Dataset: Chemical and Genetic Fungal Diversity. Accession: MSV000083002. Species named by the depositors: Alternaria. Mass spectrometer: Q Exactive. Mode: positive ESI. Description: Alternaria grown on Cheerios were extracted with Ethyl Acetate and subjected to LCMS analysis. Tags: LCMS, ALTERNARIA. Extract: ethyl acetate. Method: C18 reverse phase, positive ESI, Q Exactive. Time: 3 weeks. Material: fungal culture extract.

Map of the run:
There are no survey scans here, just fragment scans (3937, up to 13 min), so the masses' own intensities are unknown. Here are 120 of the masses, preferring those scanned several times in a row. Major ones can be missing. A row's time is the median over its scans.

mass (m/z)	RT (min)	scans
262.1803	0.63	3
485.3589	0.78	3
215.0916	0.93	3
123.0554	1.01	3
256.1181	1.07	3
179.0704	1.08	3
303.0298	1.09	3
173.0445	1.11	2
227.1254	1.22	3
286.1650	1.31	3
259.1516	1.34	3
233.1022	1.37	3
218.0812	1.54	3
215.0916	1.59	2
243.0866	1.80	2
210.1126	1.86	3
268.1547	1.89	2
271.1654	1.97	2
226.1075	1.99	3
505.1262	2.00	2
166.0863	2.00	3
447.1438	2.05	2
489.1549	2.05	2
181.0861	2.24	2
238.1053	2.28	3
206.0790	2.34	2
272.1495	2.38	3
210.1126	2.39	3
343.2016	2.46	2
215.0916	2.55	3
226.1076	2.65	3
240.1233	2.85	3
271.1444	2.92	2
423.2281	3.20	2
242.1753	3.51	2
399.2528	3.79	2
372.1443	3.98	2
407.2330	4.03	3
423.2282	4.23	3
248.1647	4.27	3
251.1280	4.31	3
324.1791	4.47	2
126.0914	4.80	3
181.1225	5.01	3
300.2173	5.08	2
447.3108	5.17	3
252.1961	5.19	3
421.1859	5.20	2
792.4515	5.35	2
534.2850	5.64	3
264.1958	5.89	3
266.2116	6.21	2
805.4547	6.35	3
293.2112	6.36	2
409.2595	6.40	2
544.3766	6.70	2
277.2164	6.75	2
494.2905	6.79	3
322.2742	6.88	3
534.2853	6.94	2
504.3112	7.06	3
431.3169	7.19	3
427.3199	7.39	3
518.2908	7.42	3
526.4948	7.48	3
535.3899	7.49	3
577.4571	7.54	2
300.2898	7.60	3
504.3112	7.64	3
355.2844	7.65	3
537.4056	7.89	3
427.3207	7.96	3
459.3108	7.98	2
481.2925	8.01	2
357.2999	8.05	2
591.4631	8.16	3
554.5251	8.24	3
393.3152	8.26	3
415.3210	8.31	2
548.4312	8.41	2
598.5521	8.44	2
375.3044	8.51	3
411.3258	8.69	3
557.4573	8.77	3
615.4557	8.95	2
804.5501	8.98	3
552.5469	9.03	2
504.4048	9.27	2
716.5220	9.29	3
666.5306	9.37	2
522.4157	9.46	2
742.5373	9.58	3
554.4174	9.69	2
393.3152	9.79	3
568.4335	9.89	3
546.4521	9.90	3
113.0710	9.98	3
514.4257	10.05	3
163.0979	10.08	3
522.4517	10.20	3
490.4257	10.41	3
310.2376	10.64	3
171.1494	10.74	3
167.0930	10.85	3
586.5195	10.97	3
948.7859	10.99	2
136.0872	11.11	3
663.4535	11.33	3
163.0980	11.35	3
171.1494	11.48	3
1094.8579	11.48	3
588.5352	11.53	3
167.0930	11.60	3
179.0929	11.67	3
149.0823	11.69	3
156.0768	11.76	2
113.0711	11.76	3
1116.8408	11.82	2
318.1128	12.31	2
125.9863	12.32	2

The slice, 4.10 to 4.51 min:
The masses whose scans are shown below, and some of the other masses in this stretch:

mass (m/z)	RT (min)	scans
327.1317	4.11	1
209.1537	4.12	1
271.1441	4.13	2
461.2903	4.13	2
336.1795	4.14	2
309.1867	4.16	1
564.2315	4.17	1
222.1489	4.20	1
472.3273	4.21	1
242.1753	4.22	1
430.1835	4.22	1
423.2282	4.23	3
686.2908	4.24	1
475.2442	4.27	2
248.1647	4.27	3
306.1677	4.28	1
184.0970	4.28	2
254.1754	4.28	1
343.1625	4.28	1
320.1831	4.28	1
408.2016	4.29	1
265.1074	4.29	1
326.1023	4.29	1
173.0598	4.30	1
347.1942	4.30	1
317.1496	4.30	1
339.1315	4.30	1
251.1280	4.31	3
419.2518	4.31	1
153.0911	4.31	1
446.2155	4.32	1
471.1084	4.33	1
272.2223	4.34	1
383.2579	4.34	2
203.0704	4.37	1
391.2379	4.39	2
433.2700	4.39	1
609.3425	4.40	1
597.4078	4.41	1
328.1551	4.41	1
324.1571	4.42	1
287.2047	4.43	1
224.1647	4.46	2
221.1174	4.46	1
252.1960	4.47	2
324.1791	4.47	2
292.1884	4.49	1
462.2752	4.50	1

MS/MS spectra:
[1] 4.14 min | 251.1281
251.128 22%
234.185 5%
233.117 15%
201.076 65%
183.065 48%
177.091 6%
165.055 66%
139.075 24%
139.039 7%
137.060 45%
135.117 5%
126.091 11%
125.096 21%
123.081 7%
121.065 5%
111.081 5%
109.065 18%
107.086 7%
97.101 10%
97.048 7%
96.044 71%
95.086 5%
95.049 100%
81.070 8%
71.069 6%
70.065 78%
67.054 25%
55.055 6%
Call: Neutral losses: H2O to 233.117, C5H8 to 183.065. Fragments with one fitting formula: 139.075 C8H11O2+, 139.039 C7H7O3+, 137.060 C8H9O2+, 126.091 C7H12NO+, 125.096 C8H13O+, 123.081 C8H11O+, 121.065 C8H9O+, 109.065 C7H9O+, 107.086 C8H11+, 97.101 C7H13+, 95.049 C6H7O+, 81.070 C6H9+, 70.065 C4H8N+, 67.054 C5H7+, 55.055 C4H7+.

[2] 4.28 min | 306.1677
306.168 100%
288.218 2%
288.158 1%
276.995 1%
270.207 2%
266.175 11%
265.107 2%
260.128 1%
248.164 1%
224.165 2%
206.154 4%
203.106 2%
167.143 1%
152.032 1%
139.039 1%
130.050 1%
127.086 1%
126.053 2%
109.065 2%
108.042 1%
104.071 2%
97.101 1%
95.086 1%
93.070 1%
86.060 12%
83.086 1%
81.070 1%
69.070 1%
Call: Best ion formula, uncertain: C15H25NNaO4+.
Peak formulas, by exact mass: 69.070 C5H9+ | 81.070 C6H9+ | 83.086 C6H11+ | 86.060 C4H8NO+ | 93.070 C7H9+ | 95.086 C7H11+ | 97.101 C7H13+ | 104.071 C4H10NO2+ | 108.042 C4H7NNaO+ (loss of C11H18O3) | 109.065 C7H9O+ (loss of C8H16NNaO3) | 126.053 C4H9NNaO2+ (loss of C11H16O2) | 130.050 C5H8NO3+ (loss of C10H17NaO) | 139.039 C7H7O3+ (loss of C8H18NNaO) | 152.032 C5H7NNaO3+ (loss of C10H18O) | 167.143 C11H19O+ (loss of C4H6NNaO3) | 206.154 C13H20NO+ (loss of C2H5NaO3) | 224.165 C13H22NO2+ (loss of C2H3NaO2) | 248.164 C15H22NO2+ | 266.175 C15H24NO3+ (loss of HNaO) | 288.158 C15H23NNaO3+ (loss of H2O) | 306.168 precursor

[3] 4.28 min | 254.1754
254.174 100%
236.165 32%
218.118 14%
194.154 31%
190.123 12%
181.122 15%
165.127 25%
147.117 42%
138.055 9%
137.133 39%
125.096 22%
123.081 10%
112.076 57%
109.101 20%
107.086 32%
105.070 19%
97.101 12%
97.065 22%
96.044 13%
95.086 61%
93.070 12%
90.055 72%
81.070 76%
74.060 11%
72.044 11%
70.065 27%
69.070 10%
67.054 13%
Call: Ion formula C14H24NO3+; adduct and structure open.
Peak formulas, by exact mass: 67.054 C5H7+ (loss of C9H17NO3) | 69.070 C5H9+ (loss of C9H15NO3) | 70.065 C4H8N+ (loss of C10H16O3) | 72.044 C3H6NO+ (loss of C11H18O2) | 74.060 C3H8NO+ (loss of C11H16O2) | 81.070 C6H9+ (loss of C8H15NO3) | 90.055 C3H8NO2+ (loss of C11H16O) | 93.070 C7H9+ (loss of C7H15NO3) | 95.086 C7H11+ (loss of C7H13NO3) | 96.044 C5H6NO+ (loss of C9H18O2) | 97.065 C6H9O+ (loss of C8H15NO2) | 97.101 C7H13+ (loss of C7H11NO3) | 105.070 C8H9+ (loss of C6H15NO3) | 107.086 C8H11+ (loss of C6H13NO3) | 109.101 C8H13+ (loss of C6H11NO3) | 112.076 C6H10NO+ (loss of C8H14O2) | 123.081 C8H11O+ (loss of C6H13NO2) | 125.096 C8H13O+ (loss of C6H11NO2) | 137.133 C10H17+ (loss of C4H7NO3) | 138.055 C7H8NO2+ (loss of C7H16O) | 147.117 C11H15+ (loss of C3H9NO3) | 165.127 C11H17O+ (loss of C3H7NO2) | 181.122 C11H17O2+ (loss of C3H7NO) | 190.123 C12H16NO+ | 194.154 C12H20NO+ (loss of C2H4O2) | 236.165 C14H22NO2+ (loss of H2O) | 254.174 precursor

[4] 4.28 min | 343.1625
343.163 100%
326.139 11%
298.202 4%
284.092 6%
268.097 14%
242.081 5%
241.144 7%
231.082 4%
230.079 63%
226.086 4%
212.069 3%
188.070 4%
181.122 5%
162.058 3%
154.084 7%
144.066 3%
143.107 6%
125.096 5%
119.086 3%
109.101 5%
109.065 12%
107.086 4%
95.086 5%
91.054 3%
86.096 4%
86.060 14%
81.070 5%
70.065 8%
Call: Best ion formula, uncertain: C17H24N2NaO4+.
Peak formulas, by exact mass: 70.065 C4H8N+ | 81.070 C6H9+ | 86.060 C4H8NO+ | 86.096 C5H12N+ | 91.054 C7H7+ | 95.086 C7H11+ | 107.086 C8H11+ | 109.065 C7H9O+ | 109.101 C8H13+ | 119.086 C9H11+ | 125.096 C8H13O+ | 143.107 C8H15O2+ | 144.066 C6H10NO3+ (loss of C11H14NNaO) | 154.084 C6H13NNaO2+ (loss of C11H11NO2) | 181.122 C11H17O2+ (loss of C6H7N2NaO2) | 188.070 C11H10NO2+ (loss of C6H14NNaO2) | 212.069 C11H11NNaO2+ (loss of C6H13NO2) | 226.086 C14H12NO2+ | 230.079 C11H13NNaO3+ (loss of C6H11NO) | 241.144 C13H21O4+ (loss of C4H3N2Na) | 242.081 C14H12NO3+ | 343.163 precursor

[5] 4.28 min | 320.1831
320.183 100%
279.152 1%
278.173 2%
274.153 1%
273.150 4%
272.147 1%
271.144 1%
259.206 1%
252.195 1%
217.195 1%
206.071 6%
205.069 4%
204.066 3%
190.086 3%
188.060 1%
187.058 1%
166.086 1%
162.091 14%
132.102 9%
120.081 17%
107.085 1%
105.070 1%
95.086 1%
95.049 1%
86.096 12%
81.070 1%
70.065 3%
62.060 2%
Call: Likely formula C16H27NO4 ([M+Na]+, ion C16H27NNaO4+). Likely class: Pyrrolidines. Another ion of the same compound would help confirm this.
Peak formulas, by exact mass: 62.060 C2H8NO+ | 70.065 C4H8N+ | 81.070 C6H9+ | 86.096 C5H12N+ | 95.049 C6H7O+ | 95.086 C7H11+ | 107.085 C8H11+ | 120.081 C8H10N+ | 132.102 C6H14NO2+ (loss of C10H13NaO2) | 162.091 C10H12NO+ | 166.086 C9H12NO2+ (loss of C7H15NaO2) | 252.195 C15H26NO2+ (loss of CHNaO2) | 278.173 C14H25NNaO3+ (loss of C2H2O) | 320.183 precursor

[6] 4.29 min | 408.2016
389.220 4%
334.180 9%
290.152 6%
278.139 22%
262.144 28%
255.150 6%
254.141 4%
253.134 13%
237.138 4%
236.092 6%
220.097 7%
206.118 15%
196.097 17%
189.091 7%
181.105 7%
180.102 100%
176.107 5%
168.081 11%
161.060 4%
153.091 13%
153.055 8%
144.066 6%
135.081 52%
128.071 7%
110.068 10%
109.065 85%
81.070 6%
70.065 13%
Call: Neutral losses: C6H10O4 to 262.144. Ranked ion formulas (unconfirmed): C21H30NO7+ 0.73. Assuming C21H30NO7+: assigned ions: 278.139 C15H20NO4+, 262.144 C15H20NO3+, 236.092 C12H14NO4+, 220.097 C12H14NO3+, 206.118 C12H16NO2+, 196.097 C10H14NO3+, 189.091 C12H13O2+, 180.102 C10H14NO2+, 176.107 C11H14NO+, 168.081 C12H10N+, 153.091 C9H13O2+, 153.055 C8H9O3+, 135.081 C9H11O+, 109.065 C7H9O+, 81.070 C6H9+.

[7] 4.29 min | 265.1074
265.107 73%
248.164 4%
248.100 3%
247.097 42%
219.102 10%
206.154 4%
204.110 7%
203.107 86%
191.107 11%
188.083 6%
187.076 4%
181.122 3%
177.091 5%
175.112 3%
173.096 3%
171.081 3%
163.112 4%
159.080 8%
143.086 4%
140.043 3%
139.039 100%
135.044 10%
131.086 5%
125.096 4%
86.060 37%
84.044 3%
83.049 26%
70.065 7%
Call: Likely formula C14H16O5 ([M+H]+, ion C14H17O5+).
Peak formulas, by exact mass: 83.049 C5H7O+ (loss of C9H10O4) | 131.086 C10H11+ (loss of C4H6O5) | 135.044 C8H7O2+ (loss of C6H10O3) | 139.039 C7H7O3+ (loss of C7H10O2) | 159.080 C11H11O+ (loss of C3H6O4) | 163.112 C11H15O+ (loss of C3H2O4) | 177.091 C11H13O2+ (loss of C3H4O3) | 191.107 C12H15O2+ (loss of C2H2O3) | 203.107 C13H15O2+ (loss of CH2O3) | 219.102 C13H15O3+ (loss of CH2O2) | 247.097 C14H15O4+ (loss of H2O) | 265.107 precursor
Ranked candidates for C14H16O5 [M+H]+: Infectopyrone, COc1cc(C(C)=CC(C)=CC(=O)O)oc(=O)c1C (24%) | COc1cc(C(C)C2OC(=O)C=C2C)oc(=O)c1C (9%) | not listed (67%)

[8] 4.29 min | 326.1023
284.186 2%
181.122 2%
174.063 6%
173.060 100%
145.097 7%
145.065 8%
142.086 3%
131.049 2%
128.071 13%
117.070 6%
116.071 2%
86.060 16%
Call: Tentatively Avenanthramide O, O=C(C=CC=Cc1ccc(O)cc1)Nc1ccc(O)cc1C(=O)O (C18H15NO5, [M+H]+).
Peak formulas, by exact mass: 86.060 C4H8NO+ | 117.070 C9H9+ | 128.071 C6H10NO2+ (loss of C12H6O3) | 145.065 C10H9O+ (loss of C8H7NO4) | 173.060 C11H9O2+ (loss of C7H7NO3)
Ranked candidates for C18H15NO5 [M+H]+: Avenanthramide O, O=C(C=CC=Cc1ccc(O)cc1)Nc1ccc(O)cc1C(=O)O (61%) | not listed (39%)

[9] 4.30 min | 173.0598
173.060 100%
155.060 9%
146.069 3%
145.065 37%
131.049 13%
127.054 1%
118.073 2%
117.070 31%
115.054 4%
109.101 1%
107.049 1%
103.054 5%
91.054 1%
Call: Ion formula C11H9O2+; adduct and structure open.
Peak formulas, by exact mass: 103.054 C8H7+ (loss of C3H2O2) | 115.054 C9H7+ (loss of C2H2O2) | 117.070 C9H9+ (loss of C2O2) | 131.049 C9H7O+ (loss of C2H2O) | 145.065 C10H9O+ (loss of CO) | 173.060 precursor

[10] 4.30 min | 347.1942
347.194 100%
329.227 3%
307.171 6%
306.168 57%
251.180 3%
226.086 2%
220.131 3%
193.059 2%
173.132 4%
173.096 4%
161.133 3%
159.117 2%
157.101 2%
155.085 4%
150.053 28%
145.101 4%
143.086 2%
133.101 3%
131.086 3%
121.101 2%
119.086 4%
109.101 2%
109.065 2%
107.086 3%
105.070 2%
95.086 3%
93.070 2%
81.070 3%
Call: Fragments with one fitting formula: 173.132 C13H17+, 145.101 C11H13+, 131.086 C10H11+, 119.086 C9H11+, 95.086 C7H11+, 81.070 C6H9+.

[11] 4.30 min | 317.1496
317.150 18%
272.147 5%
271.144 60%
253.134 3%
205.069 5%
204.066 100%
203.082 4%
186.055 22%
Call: Likely formula C17H20N2O4 ([M+H]+, ion C17H21N2O4+). Likely class: Carboxylic acids and derivatives.
Peak formulas, by exact mass: 186.055 C11H8NO2+ (loss of C6H13NO2) | 204.066 C11H10NO3+ (loss of C6H11NO) | 271.144 C16H19N2O2+ (loss of CH2O2) | 317.150 precursor

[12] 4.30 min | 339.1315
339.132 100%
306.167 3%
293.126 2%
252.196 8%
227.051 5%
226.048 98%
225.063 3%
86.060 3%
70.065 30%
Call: Appears at about the same time as scan 11, and the two masses fit one molecule, C17H20N2O4, as [M+H]+ there and [M+Na]+ here. The ion is then C17H20N2NaO4+.
Peak formulas, by exact mass: 70.065 C4H8N+ | 226.048 C11H9NNaO3+ (loss of C6H11NO) | 339.132 precursor

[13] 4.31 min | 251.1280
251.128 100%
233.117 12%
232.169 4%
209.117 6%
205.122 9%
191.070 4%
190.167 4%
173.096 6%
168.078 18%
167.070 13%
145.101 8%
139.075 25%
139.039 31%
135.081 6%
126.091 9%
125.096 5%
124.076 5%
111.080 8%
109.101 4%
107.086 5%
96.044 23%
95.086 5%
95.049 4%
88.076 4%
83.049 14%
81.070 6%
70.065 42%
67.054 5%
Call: Neutral losses: H2O to 233.117, C2H2O to 209.117, CH2O2 to 205.122. Fragments with one fitting formula: 167.070 C9H11O3+, 145.101 C11H13+, 139.075 C8H11O2+, 139.039 C7H7O3+, 135.081 C9H11O+, 126.091 C7H12NO+, 125.096 C8H13O+, 111.080 C7H11O+, 109.101 C8H13+, 107.086 C8H11+, 95.086 C7H11+, 95.049 C6H7O+, 88.076 C4H10NO+, 83.049 C5H7O+, 81.070 C6H9+, 70.065 C4H8N+, 67.054 C5H7+.

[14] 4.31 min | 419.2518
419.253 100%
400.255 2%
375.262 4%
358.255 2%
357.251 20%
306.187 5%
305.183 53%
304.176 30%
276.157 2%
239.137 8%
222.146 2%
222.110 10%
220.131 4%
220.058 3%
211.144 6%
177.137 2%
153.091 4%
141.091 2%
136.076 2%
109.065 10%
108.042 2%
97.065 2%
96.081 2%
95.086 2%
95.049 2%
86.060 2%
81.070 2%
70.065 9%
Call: Likely formula C21H36N2O5 ([M+Na]+, ion C21H36N2NaO5+).
Peak formulas, by exact mass: 70.065 C4H8N+ | 86.060 C4H8NO+ | 95.086 C7H11+ | 109.065 C7H9O+ | 136.076 C8H10NO+ | 153.091 C9H13O2+ | 211.144 C11H19N2O2+ | 220.058 C9H11NNaO4+ (loss of C12H25NO) | 220.131 C11H19NNaO2+ (loss of C10H17NO3) | 222.110 C10H17NNaO3+ (loss of C11H19NO2) | 239.137 C10H20N2NaO3+ (loss of C11H16O2) | 304.176 C15H25N2NaO3+• | 305.183 C15H26N2NaO3+ (loss of C6H10O2) | 357.251 C20H34N2NaO2+ (loss of CH2O3) | 375.262 C20H36N2NaO3+ (loss of CO2) | 419.253 precursor

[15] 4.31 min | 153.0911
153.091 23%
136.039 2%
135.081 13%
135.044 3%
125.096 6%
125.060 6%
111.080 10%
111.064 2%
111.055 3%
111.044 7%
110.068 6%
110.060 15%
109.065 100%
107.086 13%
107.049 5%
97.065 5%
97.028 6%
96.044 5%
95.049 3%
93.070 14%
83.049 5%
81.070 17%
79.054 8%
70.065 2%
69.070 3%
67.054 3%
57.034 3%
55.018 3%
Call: Ion formula C9H13O2+; adduct and structure open. Possibly formed in the source.
Peak formulas, by exact mass: 79.054 C6H7+ (loss of C3H6O2) | 81.070 C6H9+ (loss of C3H4O2) | 83.049 C5H7O+ (loss of C4H6O) | 93.070 C7H9+ (loss of C2H4O2) | 97.028 C5H5O2+ (loss of C4H8) | 97.065 C6H9O+ (loss of C3H4O) | 107.049 C7H7O+ (loss of C2H6O) | 107.086 C8H11+ (loss of CH2O2) | 109.065 C7H9O+ (loss of C2H4O) | 111.044 C6H7O2+ (loss of C3H6) | 111.080 C7H11O+ (loss of C2H2O) | 125.060 C7H9O2+ (loss of C2H4) | 125.096 C8H13O+ (loss of CO) | 135.081 C9H11O+ (loss of H2O) | 153.091 precursor

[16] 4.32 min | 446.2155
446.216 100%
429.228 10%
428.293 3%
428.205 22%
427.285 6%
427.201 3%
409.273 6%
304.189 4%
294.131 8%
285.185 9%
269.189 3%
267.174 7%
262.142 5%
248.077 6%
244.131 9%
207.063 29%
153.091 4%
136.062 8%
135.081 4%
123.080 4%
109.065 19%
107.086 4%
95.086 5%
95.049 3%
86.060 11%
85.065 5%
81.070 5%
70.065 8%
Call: Best ion formula, uncertain: C22H33NNaO7+.
Peak formulas, by exact mass: 70.065 C4H8N+ | 81.070 C6H9+ | 85.065 C5H9O+ | 86.060 C4H8NO+ | 95.049 C6H7O+ | 95.086 C7H11+ | 107.086 C8H11+ | 109.065 C7H9O+ | 123.080 C8H11O+ | 135.081 C9H11O+ | 153.091 C9H13O2+ | 207.063 C9H12NaO4+ | 244.131 C13H19NNaO2+ | 248.077 C9H14NO7+ (loss of C13H19Na) | 262.142 C13H21NNaO3+ (loss of C9H12O4) | 267.174 C19H23O+ | 269.189 C19H25O+ (loss of C3H8NNaO6) | 285.185 C19H25O2+ (loss of C3H8NNaO5) | 294.131 C13H21NNaO5+ (loss of C9H12O2) | 304.189 C16H27NNaO3+ (loss of C6H6O4) | 428.205 C22H31NNaO6+ (loss of H2O) | 446.216 precursor

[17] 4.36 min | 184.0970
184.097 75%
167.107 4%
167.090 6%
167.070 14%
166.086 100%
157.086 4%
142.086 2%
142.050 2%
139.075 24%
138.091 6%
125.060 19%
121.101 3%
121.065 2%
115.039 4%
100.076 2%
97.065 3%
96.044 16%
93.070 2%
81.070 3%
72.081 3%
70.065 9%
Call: Likely formula C9H13NO3 ([M+H]+, ion C9H14NO3+).
Peak formulas, by exact mass: 70.065 C4H8N+ (loss of C5H6O3) | 96.044 C5H6NO+ (loss of C4H8O2) | 125.060 C7H9O2+ (loss of C2H5NO) | 138.091 C8H12NO+ (loss of CH2O2) | 139.075 C8H11O2+ (loss of CH3NO) | 166.086 C9H12NO2+ (loss of H2O) | 167.070 C9H11O3+ (loss of NH3) | 184.097 precursor
Ranked candidates for C9H13NO3 [M+H]+: 3-Aipta, CC(=O)C1=C(O)C(C(C)C)NC1=O (16%) | not listed (84%)

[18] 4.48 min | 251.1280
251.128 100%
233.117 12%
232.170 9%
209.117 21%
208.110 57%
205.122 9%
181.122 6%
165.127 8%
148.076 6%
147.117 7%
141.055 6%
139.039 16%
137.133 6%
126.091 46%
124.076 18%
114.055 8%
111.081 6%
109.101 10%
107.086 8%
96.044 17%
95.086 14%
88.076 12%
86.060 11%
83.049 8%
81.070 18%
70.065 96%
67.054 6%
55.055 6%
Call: Neutral losses: H2O to 233.117, C2H2O to 209.117. Fragments with one fitting formula: 165.127 C11H17O+, 147.117 C11H15+, 141.055 C7H9O3+, 139.039 C7H7O3+, 137.133 C10H17+, 126.091 C7H12NO+, 114.055 C5H8NO2+, 111.081 C7H11O+, 109.101 C8H13+, 107.086 C8H11+, 95.086 C7H11+, 88.076 C4H10NO+, 86.060 C4H8NO+, 83.049 C5H7O+, 81.070 C6H9+, 70.065 C4H8N+, 67.054 C5H7+, 55.055 C4H7+.

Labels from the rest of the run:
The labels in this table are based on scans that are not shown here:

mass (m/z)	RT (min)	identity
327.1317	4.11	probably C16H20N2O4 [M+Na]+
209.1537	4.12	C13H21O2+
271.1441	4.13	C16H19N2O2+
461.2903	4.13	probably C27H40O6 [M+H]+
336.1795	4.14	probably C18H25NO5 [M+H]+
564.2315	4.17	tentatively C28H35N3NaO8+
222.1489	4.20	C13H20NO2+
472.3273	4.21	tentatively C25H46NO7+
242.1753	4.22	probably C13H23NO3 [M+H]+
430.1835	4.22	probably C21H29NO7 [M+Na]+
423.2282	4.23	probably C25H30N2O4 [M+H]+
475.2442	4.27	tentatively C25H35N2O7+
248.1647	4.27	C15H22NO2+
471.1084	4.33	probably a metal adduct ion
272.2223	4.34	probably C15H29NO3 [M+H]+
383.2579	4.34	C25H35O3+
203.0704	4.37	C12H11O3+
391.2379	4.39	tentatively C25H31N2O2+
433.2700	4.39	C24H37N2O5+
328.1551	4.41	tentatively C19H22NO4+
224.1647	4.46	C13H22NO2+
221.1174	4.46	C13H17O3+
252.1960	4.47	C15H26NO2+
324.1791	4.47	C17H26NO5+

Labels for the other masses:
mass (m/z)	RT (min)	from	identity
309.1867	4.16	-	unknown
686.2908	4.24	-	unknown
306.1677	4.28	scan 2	tentatively C15H25NNaO4+
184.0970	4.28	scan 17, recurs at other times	probably C9H13NO3 [M+H]+ (perhaps background, or a peak's tail)
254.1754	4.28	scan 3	C14H24NO3+
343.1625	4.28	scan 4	tentatively C17H24N2NaO4+
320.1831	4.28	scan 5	probably C16H27NO4 [M+Na]+
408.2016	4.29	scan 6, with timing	probably [M+H]+ of the molecule that gives 430.1835 (C21H29NO7)
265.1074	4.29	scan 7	probably C14H16O5 [M+H]+
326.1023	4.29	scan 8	tentatively Avenanthramide O, C18H15NO5 [M+H]+
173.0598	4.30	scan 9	C11H9O2+
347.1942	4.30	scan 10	unknown
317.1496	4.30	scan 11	probably C17H20N2O4 [M+H]+
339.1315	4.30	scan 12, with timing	probably [M+Na]+ of the molecule that gives 317.1496 (C17H20N2O4)
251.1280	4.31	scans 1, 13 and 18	unknown
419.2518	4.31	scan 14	probably C21H36N2O5 [M+Na]+
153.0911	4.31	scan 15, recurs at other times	C9H13O2+ (perhaps background, or a peak's tail)
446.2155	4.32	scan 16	tentatively C22H33NNaO7+
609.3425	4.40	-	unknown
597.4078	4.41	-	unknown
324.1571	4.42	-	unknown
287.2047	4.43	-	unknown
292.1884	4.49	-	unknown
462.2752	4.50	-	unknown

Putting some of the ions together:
- At 4.22 min, 2 masses probably come from one molecule, C21H29NO7: 430.1835 [M+Na]+ and 408.2016 [M+H]+.
- At 4.30 min, 2 masses probably come from one molecule, C17H20N2O4: 317.1496 [M+H]+ and 339.1315 [M+Na]+.